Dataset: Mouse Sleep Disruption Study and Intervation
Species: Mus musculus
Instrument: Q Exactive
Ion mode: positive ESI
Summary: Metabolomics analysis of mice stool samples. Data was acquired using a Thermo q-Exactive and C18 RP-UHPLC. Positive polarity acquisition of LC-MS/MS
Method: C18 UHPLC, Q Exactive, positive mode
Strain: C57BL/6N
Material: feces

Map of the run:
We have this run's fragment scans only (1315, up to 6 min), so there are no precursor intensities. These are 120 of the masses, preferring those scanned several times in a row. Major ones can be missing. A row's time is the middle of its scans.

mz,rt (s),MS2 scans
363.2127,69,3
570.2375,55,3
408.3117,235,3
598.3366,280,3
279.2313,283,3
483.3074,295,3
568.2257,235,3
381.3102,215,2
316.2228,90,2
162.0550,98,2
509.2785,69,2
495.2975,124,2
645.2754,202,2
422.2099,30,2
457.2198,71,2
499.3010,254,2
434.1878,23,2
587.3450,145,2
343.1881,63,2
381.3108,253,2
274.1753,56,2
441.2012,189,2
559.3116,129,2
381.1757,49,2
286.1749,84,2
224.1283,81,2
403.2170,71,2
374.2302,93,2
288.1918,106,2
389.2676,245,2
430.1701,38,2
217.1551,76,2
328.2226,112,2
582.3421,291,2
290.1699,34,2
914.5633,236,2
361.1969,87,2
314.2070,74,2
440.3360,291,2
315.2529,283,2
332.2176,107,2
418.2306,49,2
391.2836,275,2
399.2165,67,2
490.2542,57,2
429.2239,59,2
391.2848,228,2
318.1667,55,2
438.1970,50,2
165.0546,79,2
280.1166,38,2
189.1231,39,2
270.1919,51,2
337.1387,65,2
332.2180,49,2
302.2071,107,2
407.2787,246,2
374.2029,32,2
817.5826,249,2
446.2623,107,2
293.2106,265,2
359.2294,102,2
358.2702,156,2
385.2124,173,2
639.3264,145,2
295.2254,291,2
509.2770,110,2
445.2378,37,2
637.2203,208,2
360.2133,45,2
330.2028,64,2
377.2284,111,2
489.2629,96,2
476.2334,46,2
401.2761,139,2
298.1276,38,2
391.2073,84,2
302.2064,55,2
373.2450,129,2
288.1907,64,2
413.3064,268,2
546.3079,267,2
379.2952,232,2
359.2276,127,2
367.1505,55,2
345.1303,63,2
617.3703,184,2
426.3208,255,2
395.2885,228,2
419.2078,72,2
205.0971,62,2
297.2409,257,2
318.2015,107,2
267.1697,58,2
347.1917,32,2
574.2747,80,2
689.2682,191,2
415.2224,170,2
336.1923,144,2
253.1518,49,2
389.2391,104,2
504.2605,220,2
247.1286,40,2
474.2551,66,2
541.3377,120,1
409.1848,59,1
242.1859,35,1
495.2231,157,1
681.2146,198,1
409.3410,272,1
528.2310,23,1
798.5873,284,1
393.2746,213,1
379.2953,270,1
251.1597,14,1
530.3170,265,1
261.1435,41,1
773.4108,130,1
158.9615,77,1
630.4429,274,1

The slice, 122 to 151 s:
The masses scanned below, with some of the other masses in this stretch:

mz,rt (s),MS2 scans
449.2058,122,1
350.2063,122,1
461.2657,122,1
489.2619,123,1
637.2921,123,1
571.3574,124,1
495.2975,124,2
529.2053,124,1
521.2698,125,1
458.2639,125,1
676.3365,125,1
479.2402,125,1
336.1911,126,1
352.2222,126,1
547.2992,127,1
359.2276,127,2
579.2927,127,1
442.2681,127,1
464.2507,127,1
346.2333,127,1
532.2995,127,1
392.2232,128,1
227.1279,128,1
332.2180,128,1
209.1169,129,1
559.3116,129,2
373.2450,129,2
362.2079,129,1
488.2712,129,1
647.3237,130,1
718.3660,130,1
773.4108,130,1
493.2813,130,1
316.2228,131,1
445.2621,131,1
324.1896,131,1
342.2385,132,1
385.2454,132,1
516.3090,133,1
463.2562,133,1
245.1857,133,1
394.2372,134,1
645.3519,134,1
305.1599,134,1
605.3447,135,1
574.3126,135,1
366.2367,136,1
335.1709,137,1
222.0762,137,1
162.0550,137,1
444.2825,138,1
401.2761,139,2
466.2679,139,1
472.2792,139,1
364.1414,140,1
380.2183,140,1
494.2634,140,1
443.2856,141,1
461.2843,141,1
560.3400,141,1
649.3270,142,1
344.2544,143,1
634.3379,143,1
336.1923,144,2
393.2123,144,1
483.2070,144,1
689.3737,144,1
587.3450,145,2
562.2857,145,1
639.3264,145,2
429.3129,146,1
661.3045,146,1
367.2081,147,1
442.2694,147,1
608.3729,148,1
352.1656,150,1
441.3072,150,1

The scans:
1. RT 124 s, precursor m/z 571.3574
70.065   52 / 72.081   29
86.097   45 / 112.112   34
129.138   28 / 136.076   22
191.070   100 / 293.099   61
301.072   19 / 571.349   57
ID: Small ions: 129.138 C7H17N2+, 112.112 C7H14N+, 86.097 C5H12N+, 72.081 C4H10N+, 70.065 C4H8N+. Possible markers: 86.097 (leucine or isoleucine immonium), 70.065 (proline immonium).

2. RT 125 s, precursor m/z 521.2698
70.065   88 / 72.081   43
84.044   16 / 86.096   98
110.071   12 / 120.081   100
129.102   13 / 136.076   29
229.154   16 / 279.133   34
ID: Ion C24H37N6O7+, likely [M+H]+ of C24H36N6O7; structure open. This scan alone may not settle the call. (p = 0.72).
Fragment ions:
  m/z 279.133 C14H19N2O4+
  m/z 229.154 C11H21N2O3+
  m/z 136.076 C8H10NO+
  m/z 129.102 C6H13N2O+
  m/z 110.071 C5H8N3+
  m/z 86.096 C5H12N+
  m/z 84.044 C4H6NO+
  m/z 72.081 C4H10N+
  m/z 70.065 C4H8N+
Possible structures for C24H36N6O7 [M+H]+ (probability):
  0.32 CCC(C)C(NC(=O)CNC(=O)C(Cc1ccccc1)NC(=O)C(C)N)C(=O)NC(CC(N)=O)C(=O)O
  0.68 none of these

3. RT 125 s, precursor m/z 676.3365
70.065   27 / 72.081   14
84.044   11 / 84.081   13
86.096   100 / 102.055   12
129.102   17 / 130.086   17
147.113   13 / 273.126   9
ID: Small ions: 147.113 C6H15N2O2+, 102.055 C4H8NO2+, 86.096 C5H12N+, 84.081 C5H10N+, 84.044 C4H6NO+, 72.081 C4H10N+, 70.065 C4H8N+. Possible markers: 86.096 (leucine or isoleucine immonium), 70.065 (proline immonium).

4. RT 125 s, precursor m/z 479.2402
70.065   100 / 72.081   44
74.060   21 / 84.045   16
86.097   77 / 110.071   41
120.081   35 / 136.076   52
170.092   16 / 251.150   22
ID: Small ions: 86.097 C5H12N+, 84.045 C4H6NO+, 74.060 C3H8NO+, 72.081 C4H10N+, 70.065 C4H8N+. Possible markers: 86.097 (leucine or isoleucine immonium), 84.045 (glutamate or glutamine fragment), 70.065 (proline immonium).

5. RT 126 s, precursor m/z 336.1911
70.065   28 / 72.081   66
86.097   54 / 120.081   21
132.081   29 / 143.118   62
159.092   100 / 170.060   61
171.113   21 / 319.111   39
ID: Ion C17H26N3O4+, likely [M+H]+ of C17H25N3O4; structure open. This scan alone may not settle the call. (p = 0.90).
Fragment ions:
  m/z 171.113 C8H15N2O2+
  m/z 170.060 C11H8NO+
  m/z 159.092 C10H11N2+
  m/z 143.118 C7H15N2O+
  m/z 132.081 C9H10N+
  m/z 86.097 C5H12N+
  m/z 72.081 C4H10N+
  m/z 70.065 C4H8N+
Possible structures for C17H25N3O4 [M+H]+ (probability):
  0.08 Gly-Leu-Phe, CC(C)CC(NC(=O)CN)C(=O)NC(Cc1ccccc1)C(=O)O
  0.06 Ala-Val-Phe, CC(N)C(=O)NC(C(=O)NC(Cc1ccccc1)C(=O)O)C(C)C
  0.86 none of these

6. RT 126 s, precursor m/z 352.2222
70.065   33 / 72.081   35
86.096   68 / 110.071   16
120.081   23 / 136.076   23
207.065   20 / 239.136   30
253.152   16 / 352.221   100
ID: Ion C16H31N3NaO4+, likely [M+Na]+ of C16H31N3O4; structure open. (p = 0.73).
Fragment ions:
  m/z 352.221 precursor
  m/z 253.152 C11H22N2NaO3+ (C5H9NO lost)
  m/z 239.136 C10H20N2NaO3+
  m/z 136.076 C8H10NO+
  m/z 110.071 C5H8N3+
  m/z 86.096 C5H12N+
  m/z 72.081 C4H10N+
  m/z 70.065 C4H8N+
Possible structures for C16H31N3O4 [M+Na]+ (probability):
  0.10 Val-Val-Ile, CCC(C)C(NC(=O)C(NC(=O)C(N)C(C)C)C(C)C)C(=O)O
  0.03 Val-Val-Leu, CC(C)CC(NC(=O)C(NC(=O)C(N)C(C)C)C(C)C)C(=O)O
  0.87 none of these

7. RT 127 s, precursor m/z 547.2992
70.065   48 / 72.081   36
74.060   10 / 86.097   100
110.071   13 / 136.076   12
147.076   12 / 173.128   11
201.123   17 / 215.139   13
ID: Small ions: 147.076 C5H11N2O3+, 86.097 C5H12N+, 74.060 C3H8NO+, 72.081 C4H10N+, 70.065 C4H8N+. Possible markers: 86.097 (leucine or isoleucine immonium), 70.065 (proline immonium).

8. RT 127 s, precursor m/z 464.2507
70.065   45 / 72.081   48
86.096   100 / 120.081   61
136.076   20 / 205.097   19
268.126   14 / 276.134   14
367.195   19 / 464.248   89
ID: Tentative composition C20H35N5NaO6+. Another ion of the same compound would help confirm this. (p = 0.65).
Fragment ions:
  m/z 464.248 precursor
  m/z 367.195 C15H28N4NaO5+ (C5H7NO lost)
  m/z 276.134 C14H18N3O3+
  m/z 205.097 C11H13N2O2+
  m/z 136.076 C8H10NO+
  m/z 86.096 C5H12N+
  m/z 72.081 C4H10N+
  m/z 70.065 C4H8N+

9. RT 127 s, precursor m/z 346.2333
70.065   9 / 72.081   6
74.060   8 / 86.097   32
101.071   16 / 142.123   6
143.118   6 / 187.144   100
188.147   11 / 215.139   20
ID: Ion C16H32N3O5+, likely [M+H]+ of C16H31N3O5; structure open. (p = 0.96).
Fragment ions:
  m/z 215.139 C10H19N2O3+
  m/z 187.144 C9H19N2O2+
  m/z 143.118 C7H15N2O+
  m/z 142.123 C8H16NO+
  m/z 101.071 C4H9N2O+
  m/z 86.097 C5H12N+
  m/z 74.060 C3H8NO+
  m/z 72.081 C4H10N+
  m/z 70.065 C4H8N+
Possible structures for C16H31N3O5 [M+H]+ (probability):
  0.13 Thr-Ile-Ile, CCC(C)C(NC(=O)C(NC(=O)C(N)C(C)O)C(C)CC)C(=O)O
  0.07 Thr-Ile-Leu, CCC(C)C(NC(=O)C(N)C(C)O)C(=O)NC(CC(C)C)C(=O)O
  0.05 Thr-Leu-Ile, CCC(C)C(NC(=O)C(CC(C)C)NC(=O)C(N)C(C)O)C(=O)O
  0.75 none of these

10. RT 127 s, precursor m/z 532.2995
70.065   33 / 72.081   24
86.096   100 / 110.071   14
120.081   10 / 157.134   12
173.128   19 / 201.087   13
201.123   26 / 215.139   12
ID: Ion C23H42N5O9+, likely [M+H]+ of C23H41N5O9; structure open. This scan alone may not settle the call. (p = 0.76).
Fragment ions:
  m/z 215.139 C10H19N2O3+
  m/z 201.123 C9H17N2O3+
  m/z 201.087 C8H13N2O4+
  m/z 173.128 C8H17N2O2+
  m/z 157.134 C8H17N2O+
  m/z 110.071 C5H8N3+
  m/z 86.096 C5H12N+
  m/z 72.081 C4H10N+
  m/z 70.065 C4H8N+

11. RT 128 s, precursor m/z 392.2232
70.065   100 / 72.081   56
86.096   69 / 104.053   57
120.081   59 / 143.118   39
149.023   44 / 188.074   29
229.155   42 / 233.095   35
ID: Small ions: 86.096 C5H12N+, 72.081 C4H10N+, 70.065 C4H8N+. Possible markers: 86.096 (leucine or isoleucine immonium), 70.065 (proline immonium).

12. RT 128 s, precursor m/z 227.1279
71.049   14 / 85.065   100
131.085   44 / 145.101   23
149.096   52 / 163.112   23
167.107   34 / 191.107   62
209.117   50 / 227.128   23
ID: Losses from the precursor: H2O to 209.117, 2 H2O to 191.107, C2H4O2 to 167.107, CH2O2 + H2O to 163.112. Small ions: 85.065 C5H9O+, 71.049 C4H7O+.

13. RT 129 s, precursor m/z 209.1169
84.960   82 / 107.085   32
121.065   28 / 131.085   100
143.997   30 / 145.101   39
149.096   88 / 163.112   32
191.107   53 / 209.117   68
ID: Losses from the precursor: H2O to 191.107, CH2O2 to 163.112, C2H4O2 to 149.096, CH2O2 + H2O to 145.101. Small ions: 145.101 C11H13+, 131.085 C10H11+, 107.085 C8H11+.

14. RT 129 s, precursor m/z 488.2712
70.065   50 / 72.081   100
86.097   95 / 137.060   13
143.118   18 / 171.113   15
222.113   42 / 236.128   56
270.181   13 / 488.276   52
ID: Small ions: 143.118 C7H15N2O+, 86.097 C5H12N+, 72.081 C4H10N+, 70.065 C4H8N+. Possible markers: 86.097 (leucine or isoleucine immonium), 70.065 (proline immonium).

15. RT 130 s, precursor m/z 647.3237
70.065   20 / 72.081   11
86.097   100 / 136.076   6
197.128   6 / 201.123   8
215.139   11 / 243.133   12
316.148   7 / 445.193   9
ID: Small ions: 86.097 C5H12N+, 72.081 C4H10N+, 70.065 C4H8N+. Possible markers: 86.097 (leucine or isoleucine immonium), 70.065 (proline immonium).

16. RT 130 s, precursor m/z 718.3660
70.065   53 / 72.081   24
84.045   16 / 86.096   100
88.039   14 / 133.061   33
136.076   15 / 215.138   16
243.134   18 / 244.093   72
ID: Small ions: 88.039 C3H6NO2+, 86.096 C5H12N+, 84.045 C4H6NO+, 72.081 C4H10N+, 70.065 C4H8N+. Possible markers: 86.096 (leucine or isoleucine immonium), 84.045 (glutamate or glutamine fragment), 70.065 (proline immonium).

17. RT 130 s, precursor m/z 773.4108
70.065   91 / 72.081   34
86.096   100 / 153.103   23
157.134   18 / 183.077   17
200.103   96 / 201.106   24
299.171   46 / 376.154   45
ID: Small ions: 157.134 C8H17N2O+, 153.103 C8H13N2O+, 86.096 C5H12N+, 72.081 C4H10N+, 70.065 C4H8N+. Possible markers: 86.096 (leucine or isoleucine immonium), 70.065 (proline immonium).

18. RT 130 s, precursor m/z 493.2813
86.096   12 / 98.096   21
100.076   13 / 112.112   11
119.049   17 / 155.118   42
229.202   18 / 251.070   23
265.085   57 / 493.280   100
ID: [M+H]+ of C28H36N4O4; a weak lead is O=C1C2c3cc(ccc3OC2c2ccc(O)cc2)C2CC(O)=NCCCN1CCCCNCCCN2 or something close to it. (p = 0.51).
Fragment ions:
  m/z 493.280 precursor
  m/z 265.085 C17H13O3+
  m/z 251.070 C16H11O3+
  m/z 229.202 C11H25N4O+
  m/z 155.118 C8H15N2O+
  m/z 119.049 C8H7O+
  m/z 112.112 C7H14N+
  m/z 100.076 C5H10NO+
  m/z 98.096 C6H12N+
  m/z 86.096 C5H12N+
Possible structures for C28H36N4O4 [M+H]+ (probability):
  0.35 O=C1C2c3cc(ccc3OC2c2ccc(O)cc2)C2CC(O)=NCCCN1CCCCNCCCN2
  0.12 O=C1CC2NCCCNCCCCN(CCCN1)C(=O)C=Cc1ccc(O)c(c1)Oc1ccc2cc1
  0.11 O=C1CC2NCCCNCCCCN(CCCN1)C(=O)C1c3c(cccc32)OC1c1ccc(O)cc1
  0.06 O=C1CC2NCCCCNCCCN(CCCN1)C(=O)C1c3cc2ccc3OC1c1ccc(O)cc1
  0.36 none of these

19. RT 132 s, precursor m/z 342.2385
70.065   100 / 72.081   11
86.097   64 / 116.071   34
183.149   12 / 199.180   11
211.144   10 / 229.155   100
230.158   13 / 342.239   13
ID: Ion C17H32N3O4+, likely [M+H]+ of C17H31N3O4; structure open. (p = 0.99).
Fragment ions:
  m/z 342.239 precursor
  m/z 229.155 C11H21N2O3+
  m/z 211.144 C11H19N2O2+
  m/z 199.180 C11H23N2O+
  m/z 183.149 C10H19N2O+
  m/z 116.071 C5H10NO2+
  m/z 86.097 C5H12N+
  m/z 72.081 C4H10N+
  m/z 70.065 C4H8N+
Possible structures for C17H31N3O4 [M+H]+ (probability):
  0.13 diprotin A, CCC(C)C(N)C(=O)N1CCCC1C(=O)NC(C(=O)O)C(C)CC
  0.05 Ile-Leu-Pro, CCC(C)C(N)C(=O)NC(CC(C)C)C(=O)N1CCCC1C(=O)O
  0.04 Ile-Ile-Pro, CCC(C)C(N)C(=O)NC(C(=O)N1CCCC1C(=O)O)C(C)CC
  0.78 none of these

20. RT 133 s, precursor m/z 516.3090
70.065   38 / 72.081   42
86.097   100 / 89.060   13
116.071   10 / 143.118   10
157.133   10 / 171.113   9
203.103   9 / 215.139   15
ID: Small ions: 116.071 C5H10NO2+, 89.060 C4H9O2+, 86.097 C5H12N+, 72.081 C4H10N+, 70.065 C4H8N+. Possible markers: 86.097 (leucine or isoleucine immonium), 70.065 (proline immonium).

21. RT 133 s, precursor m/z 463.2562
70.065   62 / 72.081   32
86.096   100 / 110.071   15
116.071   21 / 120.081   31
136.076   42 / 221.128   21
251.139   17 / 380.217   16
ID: Tentative composition C23H35N4O6+. (p = 0.57).
Fragment ions:
  m/z 380.217 C19H30N3O5+ (C4H5NO lost)
  m/z 251.139 C13H19N2O3+
  m/z 221.128 C12H17N2O2+
  m/z 136.076 C8H10NO+
  m/z 116.071 C5H10NO2+
  m/z 110.071 C5H8N3+
  m/z 86.096 C5H12N+
  m/z 72.081 C4H10N+
  m/z 70.065 C4H8N+

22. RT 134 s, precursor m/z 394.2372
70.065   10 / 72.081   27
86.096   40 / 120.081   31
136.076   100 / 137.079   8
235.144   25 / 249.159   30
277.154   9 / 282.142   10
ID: Small ions: 86.096 C5H12N+, 72.081 C4H10N+, 70.065 C4H8N+. Possible markers: 86.096 (leucine or isoleucine immonium).

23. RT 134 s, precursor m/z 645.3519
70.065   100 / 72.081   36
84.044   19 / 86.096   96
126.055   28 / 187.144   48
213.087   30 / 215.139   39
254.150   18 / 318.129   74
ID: Small ions: 86.096 C5H12N+, 84.044 C4H6NO+, 72.081 C4H10N+, 70.065 C4H8N+. Possible markers: 86.096 (leucine or isoleucine immonium), 84.044 (glutamate or glutamine fragment), 70.065 (proline immonium).

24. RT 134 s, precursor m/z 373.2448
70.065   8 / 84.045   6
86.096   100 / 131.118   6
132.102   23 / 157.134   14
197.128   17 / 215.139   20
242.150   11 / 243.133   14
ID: [M+H]+ of C17H32N4O5; a weak lead is Gln-Leu-Ile, CCC(C)C(NC(=O)C(CC(C)C)NC(=O)C(N)CCC(N)=O)C(=O)O or something close to it. (p = 0.51). Class: Carboxylic acids and derivatives.
Fragment ions:
  m/z 243.133 C11H19N2O4+
  m/z 242.150 C11H20N3O3+
  m/z 215.139 C10H19N2O3+
  m/z 197.128 C10H17N2O2+
  m/z 157.134 C8H17N2O+
  m/z 132.102 C6H14NO2+
  m/z 131.118 C6H15N2O+
  m/z 86.096 C5H12N+
  m/z 84.045 C4H6NO+
  m/z 70.065 C4H8N+

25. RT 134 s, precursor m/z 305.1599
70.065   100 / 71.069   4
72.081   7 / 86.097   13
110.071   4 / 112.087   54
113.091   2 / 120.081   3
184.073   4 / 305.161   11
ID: Tentative composition C15H21N4O3+. (p = 0.54).
Fragment ions:
  m/z 305.161 precursor
  m/z 112.087 C5H10N3+
  m/z 86.097 C5H12N+
  m/z 72.081 C4H10N+
  m/z 70.065 C4H8N+
Possible structures for C15H20N4O3 [M+H]+ (probability):
  0.13 COc1cc(C=CC(=O)NC2CCCN2C(=N)N)ccc1O (in silico)
  0.87 none of these

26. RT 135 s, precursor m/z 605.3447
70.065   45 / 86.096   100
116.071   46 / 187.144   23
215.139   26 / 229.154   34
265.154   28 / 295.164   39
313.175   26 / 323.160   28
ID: Small ions: 116.071 C5H10NO2+, 86.096 C5H12N+, 70.065 C4H8N+. Possible markers: 86.096 (leucine or isoleucine immonium), 70.065 (proline immonium).

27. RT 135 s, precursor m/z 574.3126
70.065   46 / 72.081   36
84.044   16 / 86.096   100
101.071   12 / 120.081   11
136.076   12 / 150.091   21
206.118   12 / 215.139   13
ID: Small ions: 136.076 C8H10NO+, 101.071 C4H9N2O+, 86.096 C5H12N+, 84.044 C4H6NO+, 72.081 C4H10N+, 70.065 C4H8N+. Possible markers: 86.096 (leucine or isoleucine immonium), 84.044 (glutamate or glutamine fragment), 70.065 (proline immonium).

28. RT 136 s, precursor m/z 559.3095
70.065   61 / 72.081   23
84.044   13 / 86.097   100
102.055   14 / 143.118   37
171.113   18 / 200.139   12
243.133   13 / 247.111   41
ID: Tentative composition C24H43N6O9+. This scan alone may not settle the call. (p = 0.79).
Fragment ions:
  m/z 247.111 C18H15O+
  m/z 243.133 C11H19N2O4+
  m/z 200.139 C9H18N3O2+
  m/z 171.113 C8H15N2O2+
  m/z 143.118 C7H15N2O+
  m/z 102.055 C4H8NO2+
  m/z 86.097 C5H12N+
  m/z 84.044 C4H6NO+
  m/z 72.081 C4H10N+
  m/z 70.065 C4H8N+

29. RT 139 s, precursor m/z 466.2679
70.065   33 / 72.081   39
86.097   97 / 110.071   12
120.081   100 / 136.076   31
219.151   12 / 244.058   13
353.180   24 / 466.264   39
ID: Small ions: 86.097 C5H12N+, 72.081 C4H10N+, 70.065 C4H8N+. Possible markers: 86.097 (leucine or isoleucine immonium), 70.065 (proline immonium).

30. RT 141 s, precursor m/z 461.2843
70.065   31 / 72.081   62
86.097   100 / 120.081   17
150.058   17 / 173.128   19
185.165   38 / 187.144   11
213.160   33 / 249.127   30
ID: Small ions: 86.097 C5H12N+, 72.081 C4H10N+, 70.065 C4H8N+. Possible markers: 86.097 (leucine or isoleucine immonium), 70.065 (proline immonium).

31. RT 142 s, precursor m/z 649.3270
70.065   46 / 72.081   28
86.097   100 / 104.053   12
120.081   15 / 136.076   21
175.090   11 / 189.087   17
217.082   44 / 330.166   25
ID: Small ions: 86.097 C5H12N+, 72.081 C4H10N+, 70.065 C4H8N+. Possible markers: 86.097 (leucine or isoleucine immonium), 70.065 (proline immonium).

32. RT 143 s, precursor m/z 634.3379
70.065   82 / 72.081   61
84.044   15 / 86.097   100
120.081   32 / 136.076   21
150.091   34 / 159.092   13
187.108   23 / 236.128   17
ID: Small ions: 159.092 C10H11N2+, 86.097 C5H12N+, 84.044 C4H6NO+, 72.081 C4H10N+, 70.065 C4H8N+. Possible markers: 86.097 (leucine or isoleucine immonium), 84.044 (glutamate or glutamine fragment), 70.065 (proline immonium).

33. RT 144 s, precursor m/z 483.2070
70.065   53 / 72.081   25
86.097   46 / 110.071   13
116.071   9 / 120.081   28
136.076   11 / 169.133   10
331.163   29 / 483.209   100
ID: Small ions: 116.071 C5H10NO2+, 86.097 C5H12N+, 72.081 C4H10N+, 70.065 C4H8N+. Possible markers: 86.097 (leucine or isoleucine immonium), 70.065 (proline immonium).

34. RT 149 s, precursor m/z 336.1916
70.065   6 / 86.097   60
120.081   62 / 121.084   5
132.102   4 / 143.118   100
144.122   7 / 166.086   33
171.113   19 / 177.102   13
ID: [M+H]+ of C17H25N3O4; a weak lead is Gly-Leu-Phe, CC(C)CC(NC(=O)CN)C(=O)NC(Cc1ccccc1)C(=O)O or something close to it. (p = 0.52).
Fragment ions:
  m/z 177.102 C10H13N2O+
  m/z 171.113 C8H15N2O2+
  m/z 166.086 C9H12NO2+
  m/z 143.118 C7H15N2O+
  m/z 132.102 C6H14NO2+
  m/z 86.097 C5H12N+
  m/z 70.065 C4H8N+
Possible structures for C17H25N3O4 [M+H]+ (probability):
  0.29 Gly-Leu-Phe, CC(C)CC(NC(=O)CN)C(=O)NC(Cc1ccccc1)C(=O)O
  0.05 Gly-Phe-Leu, CC(C)CC(NC(=O)C(Cc1ccccc1)NC(=O)CN)C(=O)O
  0.05 Gly-Phe-Ile, CCC(C)C(NC(=O)C(Cc1ccccc1)NC(=O)CN)C(=O)O
  0.05 Gly-Ile-Phe, CCC(C)C(NC(=O)CN)C(=O)NC(Cc1ccccc1)C(=O)O
  0.56 none of these

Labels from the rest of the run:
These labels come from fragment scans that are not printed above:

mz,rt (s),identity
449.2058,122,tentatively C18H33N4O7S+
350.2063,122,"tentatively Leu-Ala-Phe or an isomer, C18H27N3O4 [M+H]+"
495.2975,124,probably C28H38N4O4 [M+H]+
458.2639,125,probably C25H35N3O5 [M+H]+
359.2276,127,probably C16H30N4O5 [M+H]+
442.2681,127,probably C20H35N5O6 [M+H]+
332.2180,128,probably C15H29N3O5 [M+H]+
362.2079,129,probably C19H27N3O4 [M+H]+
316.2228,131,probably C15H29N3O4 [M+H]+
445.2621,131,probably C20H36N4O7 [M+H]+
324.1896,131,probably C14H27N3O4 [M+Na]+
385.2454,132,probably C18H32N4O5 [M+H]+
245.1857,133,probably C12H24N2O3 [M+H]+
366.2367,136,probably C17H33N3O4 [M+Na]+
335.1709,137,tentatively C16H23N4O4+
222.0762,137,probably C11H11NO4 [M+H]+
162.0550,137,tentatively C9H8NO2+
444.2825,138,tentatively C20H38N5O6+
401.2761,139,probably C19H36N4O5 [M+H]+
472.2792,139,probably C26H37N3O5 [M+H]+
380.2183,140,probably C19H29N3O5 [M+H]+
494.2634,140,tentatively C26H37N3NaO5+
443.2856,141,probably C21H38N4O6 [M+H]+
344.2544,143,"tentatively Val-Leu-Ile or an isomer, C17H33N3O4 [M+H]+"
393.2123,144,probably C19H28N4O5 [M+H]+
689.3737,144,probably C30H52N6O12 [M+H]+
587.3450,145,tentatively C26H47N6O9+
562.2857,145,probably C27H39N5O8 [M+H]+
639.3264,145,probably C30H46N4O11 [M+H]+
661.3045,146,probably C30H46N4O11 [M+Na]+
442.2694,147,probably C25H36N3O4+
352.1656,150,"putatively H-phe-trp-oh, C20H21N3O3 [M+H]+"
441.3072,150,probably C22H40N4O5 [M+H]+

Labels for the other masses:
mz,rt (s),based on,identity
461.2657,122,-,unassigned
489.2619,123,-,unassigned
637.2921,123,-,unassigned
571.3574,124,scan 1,unassigned
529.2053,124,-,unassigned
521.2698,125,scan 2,probably C24H36N6O7 [M+H]+
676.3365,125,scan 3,unassigned
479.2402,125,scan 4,unassigned
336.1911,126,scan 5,probably C17H25N3O4 [M+H]+
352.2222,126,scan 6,probably C16H31N3O4 [M+Na]+
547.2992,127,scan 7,unassigned
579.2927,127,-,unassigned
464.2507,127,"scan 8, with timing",probably [M+Na]+ of the molecule that gives 442.2681 (C20H35N5O6)
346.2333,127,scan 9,probably C16H31N3O5 [M+H]+
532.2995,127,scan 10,probably C23H41N5O9 [M+H]+
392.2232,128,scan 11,unassigned
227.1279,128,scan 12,unassigned
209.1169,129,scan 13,unassigned
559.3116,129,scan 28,tentatively C24H43N6O9+
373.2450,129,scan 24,"tentatively Gln-Leu-Ile or an isomer, C17H32N4O5 [M+H]+"
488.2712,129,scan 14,unassigned
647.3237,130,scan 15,unassigned
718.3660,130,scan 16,unassigned
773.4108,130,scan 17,unassigned
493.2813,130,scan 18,"tentatively O=C1C2c3cc(ccc3OC2c2ccc(O)cc2)C2CC(O)=NCCCN1CCCCNCCCN2 or an isomer, C28H36N4O4 [M+H]+"
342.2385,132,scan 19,probably C17H31N3O4 [M+H]+
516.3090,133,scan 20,unassigned
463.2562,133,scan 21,tentatively C23H35N4O6+
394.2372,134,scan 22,unassigned
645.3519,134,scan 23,unassigned
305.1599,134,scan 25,tentatively C15H21N4O3+
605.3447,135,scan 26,unassigned
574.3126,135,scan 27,unassigned
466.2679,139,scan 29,unassigned
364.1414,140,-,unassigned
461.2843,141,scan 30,unassigned
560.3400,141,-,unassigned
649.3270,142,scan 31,unassigned
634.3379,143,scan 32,unassigned
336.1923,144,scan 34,"tentatively Gly-Leu-Phe or an isomer, C17H25N3O4 [M+H]+"
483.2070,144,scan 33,unassigned
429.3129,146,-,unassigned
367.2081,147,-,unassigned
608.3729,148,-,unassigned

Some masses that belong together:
- At 127 s, 2 masses probably come from one molecule, C20H35N5O6: 442.2681 [M+H]+ and 464.2507 [M+Na]+.